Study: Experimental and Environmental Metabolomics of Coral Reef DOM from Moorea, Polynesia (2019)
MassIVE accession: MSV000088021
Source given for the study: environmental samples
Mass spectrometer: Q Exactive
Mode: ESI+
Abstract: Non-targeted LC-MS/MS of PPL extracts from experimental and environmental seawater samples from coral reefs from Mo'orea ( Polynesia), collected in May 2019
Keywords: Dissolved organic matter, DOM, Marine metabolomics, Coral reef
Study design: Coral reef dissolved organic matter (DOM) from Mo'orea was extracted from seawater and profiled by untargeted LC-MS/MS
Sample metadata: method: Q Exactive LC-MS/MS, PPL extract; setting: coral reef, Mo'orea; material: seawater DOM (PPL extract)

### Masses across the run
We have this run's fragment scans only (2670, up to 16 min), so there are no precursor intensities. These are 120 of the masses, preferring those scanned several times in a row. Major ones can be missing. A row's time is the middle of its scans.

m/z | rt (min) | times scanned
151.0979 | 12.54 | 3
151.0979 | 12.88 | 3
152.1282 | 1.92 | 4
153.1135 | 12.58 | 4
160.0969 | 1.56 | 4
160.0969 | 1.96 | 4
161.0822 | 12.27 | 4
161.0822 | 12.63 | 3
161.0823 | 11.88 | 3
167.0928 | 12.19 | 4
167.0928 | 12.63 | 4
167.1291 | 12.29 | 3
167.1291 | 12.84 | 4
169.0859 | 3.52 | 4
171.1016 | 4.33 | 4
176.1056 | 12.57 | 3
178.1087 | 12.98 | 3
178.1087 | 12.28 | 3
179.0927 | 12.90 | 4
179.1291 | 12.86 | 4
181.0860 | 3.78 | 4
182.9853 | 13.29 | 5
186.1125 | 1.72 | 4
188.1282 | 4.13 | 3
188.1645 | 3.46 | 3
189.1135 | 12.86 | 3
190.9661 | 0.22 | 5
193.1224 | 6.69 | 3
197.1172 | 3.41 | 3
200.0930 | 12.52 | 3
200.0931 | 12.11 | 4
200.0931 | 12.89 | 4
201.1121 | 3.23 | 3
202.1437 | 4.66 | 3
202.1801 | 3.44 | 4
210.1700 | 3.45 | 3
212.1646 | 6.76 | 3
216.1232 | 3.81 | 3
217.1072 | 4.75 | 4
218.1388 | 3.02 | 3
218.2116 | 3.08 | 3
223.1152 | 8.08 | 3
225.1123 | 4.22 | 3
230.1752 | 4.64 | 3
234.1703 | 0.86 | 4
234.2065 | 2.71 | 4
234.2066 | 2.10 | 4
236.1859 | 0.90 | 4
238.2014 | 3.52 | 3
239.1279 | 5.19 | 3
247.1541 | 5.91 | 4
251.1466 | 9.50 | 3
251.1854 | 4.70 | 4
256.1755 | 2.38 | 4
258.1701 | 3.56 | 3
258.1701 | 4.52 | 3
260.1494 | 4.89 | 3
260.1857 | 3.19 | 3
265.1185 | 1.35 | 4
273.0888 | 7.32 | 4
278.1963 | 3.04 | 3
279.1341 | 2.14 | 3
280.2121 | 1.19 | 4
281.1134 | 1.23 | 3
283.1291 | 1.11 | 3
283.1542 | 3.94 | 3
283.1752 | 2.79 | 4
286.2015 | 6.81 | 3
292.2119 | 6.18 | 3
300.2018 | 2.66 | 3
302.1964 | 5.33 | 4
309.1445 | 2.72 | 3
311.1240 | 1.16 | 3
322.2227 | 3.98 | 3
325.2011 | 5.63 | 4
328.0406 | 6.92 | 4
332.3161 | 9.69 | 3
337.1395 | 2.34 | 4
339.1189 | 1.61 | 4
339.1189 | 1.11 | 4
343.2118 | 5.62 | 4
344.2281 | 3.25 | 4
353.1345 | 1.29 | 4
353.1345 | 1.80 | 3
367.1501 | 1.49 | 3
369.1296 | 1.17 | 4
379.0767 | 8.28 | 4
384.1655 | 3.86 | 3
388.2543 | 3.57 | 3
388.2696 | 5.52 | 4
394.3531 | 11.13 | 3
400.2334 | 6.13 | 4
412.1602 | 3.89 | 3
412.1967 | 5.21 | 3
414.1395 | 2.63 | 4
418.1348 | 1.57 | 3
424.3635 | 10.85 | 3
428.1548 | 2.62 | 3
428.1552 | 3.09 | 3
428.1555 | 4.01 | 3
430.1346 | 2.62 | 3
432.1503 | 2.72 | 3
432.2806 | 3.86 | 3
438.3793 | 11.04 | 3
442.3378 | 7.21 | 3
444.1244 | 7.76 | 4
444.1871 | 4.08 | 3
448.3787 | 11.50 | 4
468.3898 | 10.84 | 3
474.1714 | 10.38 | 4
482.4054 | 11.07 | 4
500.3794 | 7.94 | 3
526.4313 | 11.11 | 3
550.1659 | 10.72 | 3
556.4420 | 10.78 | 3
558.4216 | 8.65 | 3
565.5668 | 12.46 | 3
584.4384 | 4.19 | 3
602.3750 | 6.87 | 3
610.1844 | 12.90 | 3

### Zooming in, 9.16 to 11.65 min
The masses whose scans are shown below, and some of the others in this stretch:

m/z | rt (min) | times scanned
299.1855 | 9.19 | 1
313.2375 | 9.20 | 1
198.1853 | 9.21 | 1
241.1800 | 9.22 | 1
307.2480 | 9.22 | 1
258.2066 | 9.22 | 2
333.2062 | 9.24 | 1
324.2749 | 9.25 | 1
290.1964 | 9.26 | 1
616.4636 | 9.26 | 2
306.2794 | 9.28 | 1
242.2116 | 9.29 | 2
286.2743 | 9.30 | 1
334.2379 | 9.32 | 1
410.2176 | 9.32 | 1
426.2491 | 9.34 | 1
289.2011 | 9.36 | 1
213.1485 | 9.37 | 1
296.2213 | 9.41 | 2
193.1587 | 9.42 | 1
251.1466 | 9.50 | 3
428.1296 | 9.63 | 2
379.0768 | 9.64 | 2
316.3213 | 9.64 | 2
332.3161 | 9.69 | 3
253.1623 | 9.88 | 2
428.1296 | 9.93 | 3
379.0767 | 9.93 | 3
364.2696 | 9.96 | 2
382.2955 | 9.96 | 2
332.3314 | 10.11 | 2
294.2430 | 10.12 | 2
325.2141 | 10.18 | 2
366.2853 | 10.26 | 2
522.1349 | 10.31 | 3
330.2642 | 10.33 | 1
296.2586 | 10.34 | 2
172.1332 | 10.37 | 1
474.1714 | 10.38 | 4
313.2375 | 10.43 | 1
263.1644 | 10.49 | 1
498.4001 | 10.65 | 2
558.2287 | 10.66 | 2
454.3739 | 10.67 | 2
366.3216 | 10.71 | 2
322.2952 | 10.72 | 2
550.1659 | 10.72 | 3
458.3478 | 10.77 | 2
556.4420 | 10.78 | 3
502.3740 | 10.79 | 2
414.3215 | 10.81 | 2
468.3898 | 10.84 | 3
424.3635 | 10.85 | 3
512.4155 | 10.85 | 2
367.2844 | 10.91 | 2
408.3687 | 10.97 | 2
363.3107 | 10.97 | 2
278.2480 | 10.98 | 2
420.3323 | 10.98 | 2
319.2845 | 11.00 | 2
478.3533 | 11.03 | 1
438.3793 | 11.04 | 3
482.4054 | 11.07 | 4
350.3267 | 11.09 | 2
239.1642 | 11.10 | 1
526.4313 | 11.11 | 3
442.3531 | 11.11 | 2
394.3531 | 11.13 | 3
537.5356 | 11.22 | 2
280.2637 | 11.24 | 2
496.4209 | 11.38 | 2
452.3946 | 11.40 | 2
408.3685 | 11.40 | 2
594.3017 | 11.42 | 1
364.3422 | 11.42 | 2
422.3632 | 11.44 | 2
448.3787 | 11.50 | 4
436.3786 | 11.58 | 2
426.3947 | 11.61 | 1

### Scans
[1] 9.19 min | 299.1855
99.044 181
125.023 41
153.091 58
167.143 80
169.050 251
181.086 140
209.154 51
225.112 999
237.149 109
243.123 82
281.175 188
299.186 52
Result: The ion is C16H27O5+.
Assigned peaks: 299.186 C16H27O5+ (precursor) | 281.175 C16H25O4+ | 243.123 C12H19O5+ | 237.149 C14H21O3+ | 225.112 C12H17O4+ | 209.154 C13H21O2+ | 181.086 C10H13O3+ | 169.050 C8H9O4+ | 167.143 C11H19O+ | 153.091 C9H13O2+ | 125.023 C6H5O3+ | 99.044 C5H7O2+

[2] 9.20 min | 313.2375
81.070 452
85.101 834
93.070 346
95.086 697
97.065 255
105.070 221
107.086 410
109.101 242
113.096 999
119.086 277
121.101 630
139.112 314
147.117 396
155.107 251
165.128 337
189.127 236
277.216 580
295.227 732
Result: The ion is C18H33O4+.
Assigned peaks: 295.227 C18H31O3+ | 277.216 C18H29O2+ | 165.128 C11H17O+ | 155.107 C9H15O2+ | 147.117 C11H15+ | 139.112 C9H15O+ | 119.086 C9H11+ | 113.096 C7H13O+ | 109.101 C8H13+ | 107.086 C8H11+ | 105.070 C8H9+ | 97.065 C6H9O+ | 95.086 C7H11+ | 93.070 C7H9+ | 85.101 C6H13+ | 81.070 C6H9+

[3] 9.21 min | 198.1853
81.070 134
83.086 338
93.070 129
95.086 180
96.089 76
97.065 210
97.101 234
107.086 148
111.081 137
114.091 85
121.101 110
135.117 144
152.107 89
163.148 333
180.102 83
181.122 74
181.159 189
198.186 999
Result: The ion is C12H24NO+.
Assigned peaks: 198.186 C12H24NO+ (precursor) | 181.159 C12H21O+ | 163.148 C12H19+ | 135.117 C10H15+ | 114.091 C6H12NO+ | 111.081 C7H11O+ | 107.086 C8H11+ | 97.101 C7H13+ | 97.065 C6H9O+ | 95.086 C7H11+ | 93.070 C7H9+ | 83.086 C6H11+ | 81.070 C6H9+

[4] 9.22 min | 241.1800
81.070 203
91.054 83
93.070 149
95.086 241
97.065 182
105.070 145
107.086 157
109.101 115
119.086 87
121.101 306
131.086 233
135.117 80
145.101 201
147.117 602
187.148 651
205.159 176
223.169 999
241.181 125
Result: The ion is C14H25O3+.
Assigned peaks: 241.181 C14H25O3+ (precursor) | 223.169 C14H23O2+ | 205.159 C14H21O+ | 187.148 C14H19+ | 147.117 C11H15+ | 145.101 C11H13+ | 135.117 C10H15+ | 131.086 C10H11+ | 119.086 C9H11+ | 109.101 C8H13+ | 107.086 C8H11+ | 105.070 C8H9+ | 97.065 C6H9O+ | 95.086 C7H11+ | 93.070 C7H9+ | 91.054 C7H7+ | 81.070 C6H9+

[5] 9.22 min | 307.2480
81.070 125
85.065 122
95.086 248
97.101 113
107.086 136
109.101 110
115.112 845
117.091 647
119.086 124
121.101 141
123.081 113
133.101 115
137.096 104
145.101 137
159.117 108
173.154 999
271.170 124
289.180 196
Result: C16H35O5+; most likely C16H34O5 as [M+H]+. No structure assigned.
Assigned peaks: 173.154 C10H21O2+ | 159.117 C12H15+ | 145.101 C11H13+ | 137.096 C9H13O+ | 133.101 C10H13+ | 119.086 C9H11+ | 117.091 C6H13O2+ | 115.112 C7H15O+ | 109.101 C8H13+ | 107.086 C8H11+ | 97.101 C7H13+ | 95.086 C7H11+ | 85.065 C5H9O+ | 81.070 C6H9+

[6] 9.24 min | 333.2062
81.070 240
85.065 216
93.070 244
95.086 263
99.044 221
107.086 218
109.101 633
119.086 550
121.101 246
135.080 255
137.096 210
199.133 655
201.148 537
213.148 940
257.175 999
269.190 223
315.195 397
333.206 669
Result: The ion is C20H29O4+.
Assigned peaks: 333.206 C20H29O4+ (precursor) | 315.195 C20H27O3+ | 269.190 C19H25O+ | 257.175 C14H25O4+ | 213.148 C12H21O3+ | 201.148 C11H21O3+ | 199.133 C11H19O3+ | 137.096 C9H13O+ | 135.080 C9H11O+ | 119.086 C9H11+ | 109.101 C8H13+ | 107.086 C8H11+ | 99.044 C5H7O2+ | 95.086 C7H11+ | 93.070 C7H9+ | 85.065 C5H9O+ | 81.070 C6H9+

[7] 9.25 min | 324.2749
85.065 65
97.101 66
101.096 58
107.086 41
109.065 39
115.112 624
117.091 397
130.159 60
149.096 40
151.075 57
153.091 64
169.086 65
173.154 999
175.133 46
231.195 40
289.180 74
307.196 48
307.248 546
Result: Comes out with scan 5, and together they fit one molecule, C16H34O5, as [M+H]+ there and [M+NH4]+ here. So this ion is probably C16H38NO5+.
Assigned peaks: 307.248 C16H35O5+ | 175.133 C9H19O3+ | 173.154 C10H21O2+ | 153.091 C9H13O2+ | 117.091 C6H13O2+ | 115.112 C7H15O+ | 107.086 C8H11+ | 101.096 C6H13O+ | 97.101 C7H13+ | 85.065 C5H9O+
Chance of each structure for C16H34O5 [M+NH4]+: CCCCOCC(C)OCC(C)OCC(C)OCC(C)O 0.10 | 3-[3-[3-(3-butoxypropoxy)propoxy]propoxy]propan-1-ol, CCCCOCCCOCCCOCCCOCCCO 0.04 | none of these 0.86

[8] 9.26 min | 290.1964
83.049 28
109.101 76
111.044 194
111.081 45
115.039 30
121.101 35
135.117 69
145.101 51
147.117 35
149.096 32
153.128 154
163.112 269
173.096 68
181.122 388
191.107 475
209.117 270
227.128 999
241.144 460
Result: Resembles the [M+NH4]+ spectrum of 4-Oxododecanedioic acid (O=C(O)CCCCCCCC(=O)CCC(=O)O, m/z 262.1649); the precursor differs by +C2H4. So [M+NH4]+ of C14H24O5. The formula is firmer than the structure.
Assigned peaks: 227.128 C12H19O4+ | 209.117 C12H17O3+ | 191.107 C12H15O2+ | 181.122 C11H17O2+ | 173.096 C12H13O+ | 163.112 C11H15O+ | 153.128 C10H17O+ | 149.096 C10H13O+ | 147.117 C11H15+ | 145.101 C11H13+ | 135.117 C10H15+ | 111.081 C7H11O+ | 111.044 C6H7O2+ | 109.101 C8H13+ | 83.049 C5H7O+

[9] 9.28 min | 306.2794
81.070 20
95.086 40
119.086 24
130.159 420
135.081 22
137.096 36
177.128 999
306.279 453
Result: C20H36NO+; most likely C20H35NO as [M+H]+. No structure assigned. Likely class: Benzene and substituted derivatives.
Assigned peaks: 306.279 C20H36NO+ (precursor) | 177.128 C12H17O+ | 130.159 C8H20N+ | 95.086 C7H11+
Chance of each structure for C20H35NO [M+H]+: 2-tert-butyl-6-[(dibutylamino)methyl]-4-methylphenol, CCCCN(CCCC)Cc1cc(C)cc(C(C)(C)C)c1O 0.34 | 2-tert-butyl-4-[(dibutylamino)methyl]-6-methylphenol, CCCCN(CCCC)Cc1cc(C)c(O)c(C(C)(C)C)c1 0.04 | none of these 0.62

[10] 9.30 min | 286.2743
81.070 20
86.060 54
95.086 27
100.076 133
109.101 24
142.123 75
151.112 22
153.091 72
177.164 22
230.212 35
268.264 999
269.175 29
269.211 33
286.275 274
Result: C17H36NO2+; most likely C17H35NO2 as [M+H]+. No structure assigned.
Assigned peaks: 286.275 C17H36NO2+ (precursor) | 268.264 C17H34NO+ | 142.123 C8H16NO+ | 100.076 C5H10NO+ | 86.060 C4H8NO+

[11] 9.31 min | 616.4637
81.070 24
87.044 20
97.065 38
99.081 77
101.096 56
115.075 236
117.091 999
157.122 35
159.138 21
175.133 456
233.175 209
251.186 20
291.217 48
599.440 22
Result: [M+NH4]+ of C30H62O11: PPG (10), CC(O)COC(C)COC(C)COC(C)COC(C)COC(C)COC(C)COC(C)COC(C)COC(C)CO, or an isomer much like it.
Assigned peaks: 291.217 C15H31O5+ | 233.175 C12H25O4+ | 175.133 C9H19O3+ | 117.091 C6H13O2+ | 115.075 C6H11O2+ | 101.096 C6H13O+ | 99.081 C6H11O+
Chance of each structure for C30H62O11 [M+NH4]+: PPG (10), CC(O)COC(C)COC(C)COC(C)COC(C)COC(C)COC(C)COC(C)COC(C)COC(C)CO 0.48 | CC(O)COC(C)COC(C)COC(C)COC(C)COCC(C)OCC(C)OCC(C)OCC(C)OCC(C)O 0.10 | none of these 0.42

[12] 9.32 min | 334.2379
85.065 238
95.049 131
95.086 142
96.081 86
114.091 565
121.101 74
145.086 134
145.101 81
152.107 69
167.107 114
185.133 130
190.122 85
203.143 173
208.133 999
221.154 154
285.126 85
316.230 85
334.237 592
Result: The ion is C20H32NO3+.
Assigned peaks: 334.237 C20H32NO3+ (precursor) | 221.154 C14H21O2+ | 208.133 C12H18NO2+ | 203.143 C14H19O+ | 190.122 C12H16NO+ | 185.133 C14H17+ | 167.107 C10H15O2+ | 152.107 C9H14NO+ | 145.101 C11H13+ | 145.086 C7H13O3+ | 114.091 C6H12NO+ | 96.081 C6H10N+ | 95.086 C7H11+ | 95.049 C6H7O+ | 85.065 C5H9O+

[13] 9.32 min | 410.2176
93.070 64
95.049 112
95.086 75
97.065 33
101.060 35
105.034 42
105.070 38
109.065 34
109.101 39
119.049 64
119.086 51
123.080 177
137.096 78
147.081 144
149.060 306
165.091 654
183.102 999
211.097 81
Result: C21H32NO7+; most likely C21H28O7 as [M+NH4]+. No structure assigned.
Assigned peaks: 211.097 C11H15O4+ | 183.102 C10H15O3+ | 165.091 C10H13O2+ | 149.060 C9H9O2+ | 147.081 C10H11O+ | 137.096 C9H13O+ | 119.086 C9H11+ | 119.049 C8H7O+ | 105.034 C7H5O+ | 95.086 C7H11+ | 95.049 C6H7O+ | 93.070 C7H9+

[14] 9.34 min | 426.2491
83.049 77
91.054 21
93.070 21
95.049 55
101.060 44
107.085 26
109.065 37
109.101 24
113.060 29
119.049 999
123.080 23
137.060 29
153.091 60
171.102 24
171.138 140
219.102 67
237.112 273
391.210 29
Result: C22H36NO7+; most likely C22H32O7 as [M+NH4]+. No structure assigned.
Assigned peaks: 237.112 C13H17O4+ | 219.102 C13H15O3+ | 171.138 C10H19O2+ | 153.091 C9H13O2+ | 119.049 C8H7O+ | 101.060 C5H9O2+ | 95.049 C6H7O+ | 83.049 C5H7O+

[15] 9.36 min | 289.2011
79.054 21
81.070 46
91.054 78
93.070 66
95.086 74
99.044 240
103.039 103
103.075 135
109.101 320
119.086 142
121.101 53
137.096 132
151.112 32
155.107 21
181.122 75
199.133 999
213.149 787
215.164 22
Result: C15H29O5+; most likely C15H28O5 as [M+H]+. No structure assigned.
Assigned peaks: 213.149 C12H21O3+ | 199.133 C11H19O3+ | 137.096 C9H13O+ | 119.086 C9H11+ | 109.101 C8H13+ | 103.075 C5H11O2+ | 103.039 C4H7O3+ | 99.044 C5H7O2+ | 95.086 C7H11+ | 93.070 C7H9+ | 91.054 C7H7+ | 81.070 C6H9+

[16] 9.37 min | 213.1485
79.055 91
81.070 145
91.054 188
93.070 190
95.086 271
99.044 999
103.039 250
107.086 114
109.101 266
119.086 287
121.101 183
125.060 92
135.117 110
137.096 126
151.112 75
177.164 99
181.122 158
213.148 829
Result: The ion is C12H21O3+.
Assigned peaks: 213.148 C12H21O3+ (precursor) | 181.122 C11H17O2+ | 151.112 C10H15O+ | 137.096 C9H13O+ | 135.117 C10H15+ | 125.060 C7H9O2+ | 119.086 C9H11+ | 109.101 C8H13+ | 107.086 C8H11+ | 103.039 C4H7O3+ | 99.044 C5H7O2+ | 95.086 C7H11+ | 93.070 C7H9+ | 91.054 C7H7+ | 81.070 C6H9+ | 79.055 C6H7+

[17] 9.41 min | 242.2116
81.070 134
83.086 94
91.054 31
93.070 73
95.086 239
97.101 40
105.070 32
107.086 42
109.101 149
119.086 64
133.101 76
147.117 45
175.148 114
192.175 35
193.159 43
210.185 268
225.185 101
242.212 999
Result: The ion is C14H28NO2+.
Assigned peaks: 242.212 C14H28NO2+ (precursor) | 225.185 C14H25O2+ | 210.185 C13H24NO+ | 193.159 C13H21O+ | 192.175 C13H22N+ | 175.148 C13H19+ | 147.117 C11H15+ | 133.101 C10H13+ | 119.086 C9H11+ | 109.101 C8H13+ | 107.086 C8H11+ | 105.070 C8H9+ | 97.101 C7H13+ | 95.086 C7H11+ | 93.070 C7H9+ | 91.054 C7H7+ | 83.086 C6H11+ | 81.070 C6H9+

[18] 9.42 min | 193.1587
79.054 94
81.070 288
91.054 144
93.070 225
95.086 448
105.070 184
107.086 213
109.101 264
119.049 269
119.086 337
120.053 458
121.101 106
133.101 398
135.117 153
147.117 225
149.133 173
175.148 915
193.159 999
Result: The ion is C13H21O+. May be an in-source fragment.
Assigned peaks: 193.159 C13H21O+ (precursor) | 175.148 C13H19+ | 149.133 C11H17+ | 147.117 C11H15+ | 135.117 C10H15+ | 133.101 C10H13+ | 119.086 C9H11+ | 109.101 C8H13+ | 107.086 C8H11+ | 105.070 C8H9+ | 95.086 C7H11+ | 93.070 C7H9+ | 91.054 C7H7+ | 81.070 C6H9+ | 79.054 C6H7+

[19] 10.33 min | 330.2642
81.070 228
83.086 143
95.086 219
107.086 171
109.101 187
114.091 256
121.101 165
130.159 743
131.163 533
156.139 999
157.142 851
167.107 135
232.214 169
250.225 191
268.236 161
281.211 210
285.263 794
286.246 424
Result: The ion is C18H36NO4+.
Assigned peaks: 281.211 C17H29O3+ | 167.107 C10H15O2+ | 156.139 C9H18NO+ | 109.101 C8H13+ | 107.086 C8H11+ | 95.086 C7H11+ | 83.086 C6H11+ | 81.070 C6H9+

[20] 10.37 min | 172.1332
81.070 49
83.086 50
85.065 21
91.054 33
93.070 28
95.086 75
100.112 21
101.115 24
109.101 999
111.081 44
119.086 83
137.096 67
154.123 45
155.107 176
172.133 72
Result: C9H18NO2+; most likely C9H14O2 as [M+NH4]+. No structure assigned.
Assigned peaks: 172.133 C9H18NO2+ (precursor) | 155.107 C9H15O2+ | 154.123 C9H16NO+ | 137.096 C9H13O+ | 119.086 C9H11+ | 111.081 C7H11O+ | 109.101 C8H13+ | 95.086 C7H11+ | 83.086 C6H11+ | 81.070 C6H9+

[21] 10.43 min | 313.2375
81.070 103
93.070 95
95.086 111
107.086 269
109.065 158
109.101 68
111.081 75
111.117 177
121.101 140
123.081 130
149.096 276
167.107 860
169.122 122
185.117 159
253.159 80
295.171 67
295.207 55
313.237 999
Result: The ion is C18H33O4+.
Assigned peaks: 313.237 C18H33O4+ (precursor) | 185.117 C10H17O3+ | 169.122 C10H17O2+ | 167.107 C10H15O2+ | 149.096 C10H13O+ | 111.117 C8H15+ | 111.081 C7H11O+ | 109.101 C8H13+ | 109.065 C7H9O+ | 107.086 C8H11+ | 95.086 C7H11+ | 93.070 C7H9+ | 81.070 C6H9+

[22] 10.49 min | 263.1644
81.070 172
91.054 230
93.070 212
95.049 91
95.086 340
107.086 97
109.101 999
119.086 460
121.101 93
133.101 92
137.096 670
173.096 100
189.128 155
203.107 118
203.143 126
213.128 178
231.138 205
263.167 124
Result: The ion is C16H23O3+.
Assigned peaks: 263.167 C16H23O3+ (precursor) | 231.138 C15H19O2+ | 213.128 C15H17O+ | 203.143 C14H19O+ | 203.107 C13H15O2+ | 189.128 C13H17O+ | 173.096 C12H13O+ | 137.096 C9H13O+ | 133.101 C10H13+ | 119.086 C9H11+ | 109.101 C8H13+ | 107.086 C8H11+ | 95.086 C7H11+ | 95.049 C6H7O+ | 93.070 C7H9+ | 91.054 C7H7+ | 81.070 C6H9+

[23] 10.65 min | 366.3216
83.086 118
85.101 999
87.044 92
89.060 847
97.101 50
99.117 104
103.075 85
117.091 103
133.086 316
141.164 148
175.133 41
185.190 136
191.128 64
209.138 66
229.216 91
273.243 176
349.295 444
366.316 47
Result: C19H44NO5+; most likely C19H40O5 as [M+NH4]+. No structure assigned.
Assigned peaks: 349.295 C19H41O5+ | 273.243 C16H33O3+ | 209.138 C9H21O5+ | 191.128 C9H19O4+ | 185.190 C12H25O+ | 175.133 C9H19O3+ | 141.164 C10H21+ | 117.091 C6H13O2+ | 103.075 C5H11O2+ | 99.117 C7H15+ | 97.101 C7H13+ | 87.044 C4H7O2+ | 85.101 C6H13+ | 83.086 C6H11+

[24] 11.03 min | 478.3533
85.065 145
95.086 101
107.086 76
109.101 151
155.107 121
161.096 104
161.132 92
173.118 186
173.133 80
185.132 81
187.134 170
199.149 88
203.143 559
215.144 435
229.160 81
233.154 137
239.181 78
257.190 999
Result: Tentative composition C28H48NO5+.
Assigned peaks: 257.190 C18H25O+ | 239.181 C18H23+ | 233.154 C15H21O2+ | 215.144 C15H19O+ | 203.143 C14H19O+ | 185.132 C14H17+ | 173.133 C13H17+ | 173.118 C9H17O3+ | 161.132 C12H17+ | 161.096 C11H13O+ | 155.107 C9H15O2+ | 109.101 C8H13+ | 107.086 C8H11+ | 95.086 C7H11+ | 85.065 C5H9O+

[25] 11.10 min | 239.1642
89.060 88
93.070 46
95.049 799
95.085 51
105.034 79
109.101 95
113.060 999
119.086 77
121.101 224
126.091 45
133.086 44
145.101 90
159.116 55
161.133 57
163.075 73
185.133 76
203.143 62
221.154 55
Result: The ion is C14H23O3+. A better scan would help confirm this.
Assigned peaks: 221.154 C14H21O2+ | 203.143 C14H19O+ | 185.133 C14H17+ | 161.133 C12H17+ | 159.116 C12H15+ | 145.101 C11H13+ | 119.086 C9H11+ | 113.060 C6H9O2+ | 109.101 C8H13+ | 105.034 C7H5O+ | 95.085 C7H11+ | 95.049 C6H7O+ | 93.070 C7H9+

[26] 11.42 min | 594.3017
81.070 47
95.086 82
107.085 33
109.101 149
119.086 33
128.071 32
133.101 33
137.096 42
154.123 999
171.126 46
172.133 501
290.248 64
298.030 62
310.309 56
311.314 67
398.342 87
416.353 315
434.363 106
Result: Small ions: 172.133 C9H18NO2+, 154.123 C9H16NO+, 109.101 C8H13+, 95.086 C7H11+.

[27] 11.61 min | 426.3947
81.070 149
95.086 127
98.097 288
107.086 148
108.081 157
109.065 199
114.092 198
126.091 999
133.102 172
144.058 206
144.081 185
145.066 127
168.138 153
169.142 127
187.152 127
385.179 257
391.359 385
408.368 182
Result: Tentative composition C26H52NO3+. This ion alone may not settle the call.
Assigned peaks: 391.359 C26H47O2+ | 168.138 C10H18NO+ | 133.102 C10H13+ | 126.091 C7H12NO+ | 114.092 C6H12NO+ | 109.065 C7H9O+ | 108.081 C7H10N+ | 107.086 C8H11+ | 98.097 C6H12N+ | 95.086 C7H11+ | 81.070 C6H9+

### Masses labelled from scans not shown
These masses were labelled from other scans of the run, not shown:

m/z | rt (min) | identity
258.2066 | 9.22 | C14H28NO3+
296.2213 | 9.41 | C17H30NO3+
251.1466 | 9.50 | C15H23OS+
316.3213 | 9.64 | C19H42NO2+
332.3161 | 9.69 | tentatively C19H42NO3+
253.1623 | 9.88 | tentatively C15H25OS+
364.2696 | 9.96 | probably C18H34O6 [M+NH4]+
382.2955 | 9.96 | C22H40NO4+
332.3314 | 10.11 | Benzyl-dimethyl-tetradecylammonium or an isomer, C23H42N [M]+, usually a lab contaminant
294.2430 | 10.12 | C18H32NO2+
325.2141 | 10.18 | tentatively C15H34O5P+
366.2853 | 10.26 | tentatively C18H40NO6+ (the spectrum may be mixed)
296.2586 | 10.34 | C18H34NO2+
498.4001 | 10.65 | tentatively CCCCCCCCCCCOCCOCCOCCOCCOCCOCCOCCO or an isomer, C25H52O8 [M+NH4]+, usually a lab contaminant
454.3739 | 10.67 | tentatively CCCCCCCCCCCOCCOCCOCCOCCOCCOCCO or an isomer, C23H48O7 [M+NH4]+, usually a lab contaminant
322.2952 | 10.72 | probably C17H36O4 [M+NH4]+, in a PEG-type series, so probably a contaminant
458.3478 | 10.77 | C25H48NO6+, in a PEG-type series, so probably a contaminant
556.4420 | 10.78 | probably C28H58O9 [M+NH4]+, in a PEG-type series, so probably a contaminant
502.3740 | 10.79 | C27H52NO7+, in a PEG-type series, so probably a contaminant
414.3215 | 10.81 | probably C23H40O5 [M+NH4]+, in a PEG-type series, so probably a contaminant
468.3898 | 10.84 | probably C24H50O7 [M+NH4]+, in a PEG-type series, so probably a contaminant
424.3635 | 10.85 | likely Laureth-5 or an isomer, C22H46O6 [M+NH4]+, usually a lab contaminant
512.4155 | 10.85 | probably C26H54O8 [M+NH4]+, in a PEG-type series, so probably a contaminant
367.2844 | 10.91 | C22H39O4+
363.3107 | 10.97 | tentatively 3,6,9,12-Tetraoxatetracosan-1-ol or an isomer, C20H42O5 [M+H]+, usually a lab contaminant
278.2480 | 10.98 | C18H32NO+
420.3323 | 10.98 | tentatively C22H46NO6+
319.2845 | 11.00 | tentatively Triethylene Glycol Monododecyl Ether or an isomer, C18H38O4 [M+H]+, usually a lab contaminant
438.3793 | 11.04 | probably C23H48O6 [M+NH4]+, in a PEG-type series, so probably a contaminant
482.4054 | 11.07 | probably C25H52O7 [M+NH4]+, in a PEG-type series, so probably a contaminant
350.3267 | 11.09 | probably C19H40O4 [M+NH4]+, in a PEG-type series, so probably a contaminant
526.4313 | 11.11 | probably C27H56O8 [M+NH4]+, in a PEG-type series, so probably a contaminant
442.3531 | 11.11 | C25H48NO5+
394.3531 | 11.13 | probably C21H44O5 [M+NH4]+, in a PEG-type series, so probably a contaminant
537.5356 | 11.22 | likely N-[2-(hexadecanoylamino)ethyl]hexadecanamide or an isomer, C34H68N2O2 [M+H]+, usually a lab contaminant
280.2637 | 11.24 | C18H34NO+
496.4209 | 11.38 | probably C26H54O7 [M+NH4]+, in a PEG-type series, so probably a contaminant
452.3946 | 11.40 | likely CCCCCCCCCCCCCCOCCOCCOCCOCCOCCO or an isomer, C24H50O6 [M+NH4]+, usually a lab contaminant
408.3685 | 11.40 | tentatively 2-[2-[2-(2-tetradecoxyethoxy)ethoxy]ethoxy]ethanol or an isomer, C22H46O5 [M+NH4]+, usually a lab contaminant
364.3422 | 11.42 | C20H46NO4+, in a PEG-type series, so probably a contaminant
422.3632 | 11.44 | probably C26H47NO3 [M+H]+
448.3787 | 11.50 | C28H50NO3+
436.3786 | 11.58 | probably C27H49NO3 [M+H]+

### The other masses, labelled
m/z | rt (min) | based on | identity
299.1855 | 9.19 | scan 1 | C16H27O5+
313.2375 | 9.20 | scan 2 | C18H33O4+
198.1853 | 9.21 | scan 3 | C12H24NO+
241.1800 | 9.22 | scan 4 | C14H25O3+
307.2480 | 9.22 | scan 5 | probably C16H34O5 [M+H]+
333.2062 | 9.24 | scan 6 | C20H29O4+
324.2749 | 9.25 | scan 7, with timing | probably [M+NH4]+ of the molecule that gives 307.2480 (C16H34O5)
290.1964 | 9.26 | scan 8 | probably C14H24O5 [M+NH4]+
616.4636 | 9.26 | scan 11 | PPG (10) or an isomer, C30H62O11 [M+NH4]+, usually a lab contaminant
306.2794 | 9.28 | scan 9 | probably C20H35NO [M+H]+
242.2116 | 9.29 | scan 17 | C14H28NO2+
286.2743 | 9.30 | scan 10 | probably C17H35NO2 [M+H]+
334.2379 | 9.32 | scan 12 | C20H32NO3+
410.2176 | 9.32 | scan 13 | probably C21H28O7 [M+NH4]+
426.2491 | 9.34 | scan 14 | probably C22H32O7 [M+NH4]+
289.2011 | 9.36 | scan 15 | probably C15H28O5 [M+H]+
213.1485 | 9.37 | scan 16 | C12H21O3+
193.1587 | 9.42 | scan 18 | C13H21O+
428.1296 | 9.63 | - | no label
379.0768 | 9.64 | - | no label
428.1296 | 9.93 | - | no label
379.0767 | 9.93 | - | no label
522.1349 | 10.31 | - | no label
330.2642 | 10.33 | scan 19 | C18H36NO4+, in a PEG-type series, so probably a contaminant
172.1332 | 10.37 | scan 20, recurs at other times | probably C9H14O2 [M+NH4]+ (perhaps background, or a peak's tail)
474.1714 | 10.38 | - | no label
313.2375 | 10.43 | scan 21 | C18H33O4+
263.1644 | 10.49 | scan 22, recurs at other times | C16H23O3+ (perhaps background, or a peak's tail)
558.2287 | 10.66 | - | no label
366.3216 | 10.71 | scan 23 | probably C19H40O5 [M+NH4]+, in a PEG-type series, so probably a contaminant
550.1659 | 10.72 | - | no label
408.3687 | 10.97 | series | likely an ethoxylated polymer, in a series with steps of C2H4O
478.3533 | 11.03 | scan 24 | tentatively C28H48NO5+
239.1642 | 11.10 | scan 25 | probably C14H23O3+
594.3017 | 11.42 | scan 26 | no label
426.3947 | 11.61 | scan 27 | tentatively C26H52NO3+

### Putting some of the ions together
- At 9.22 min, 2 masses probably come from one molecule, C16H34O5: 307.2480 [M+H]+ and 324.2749 [M+NH4]+.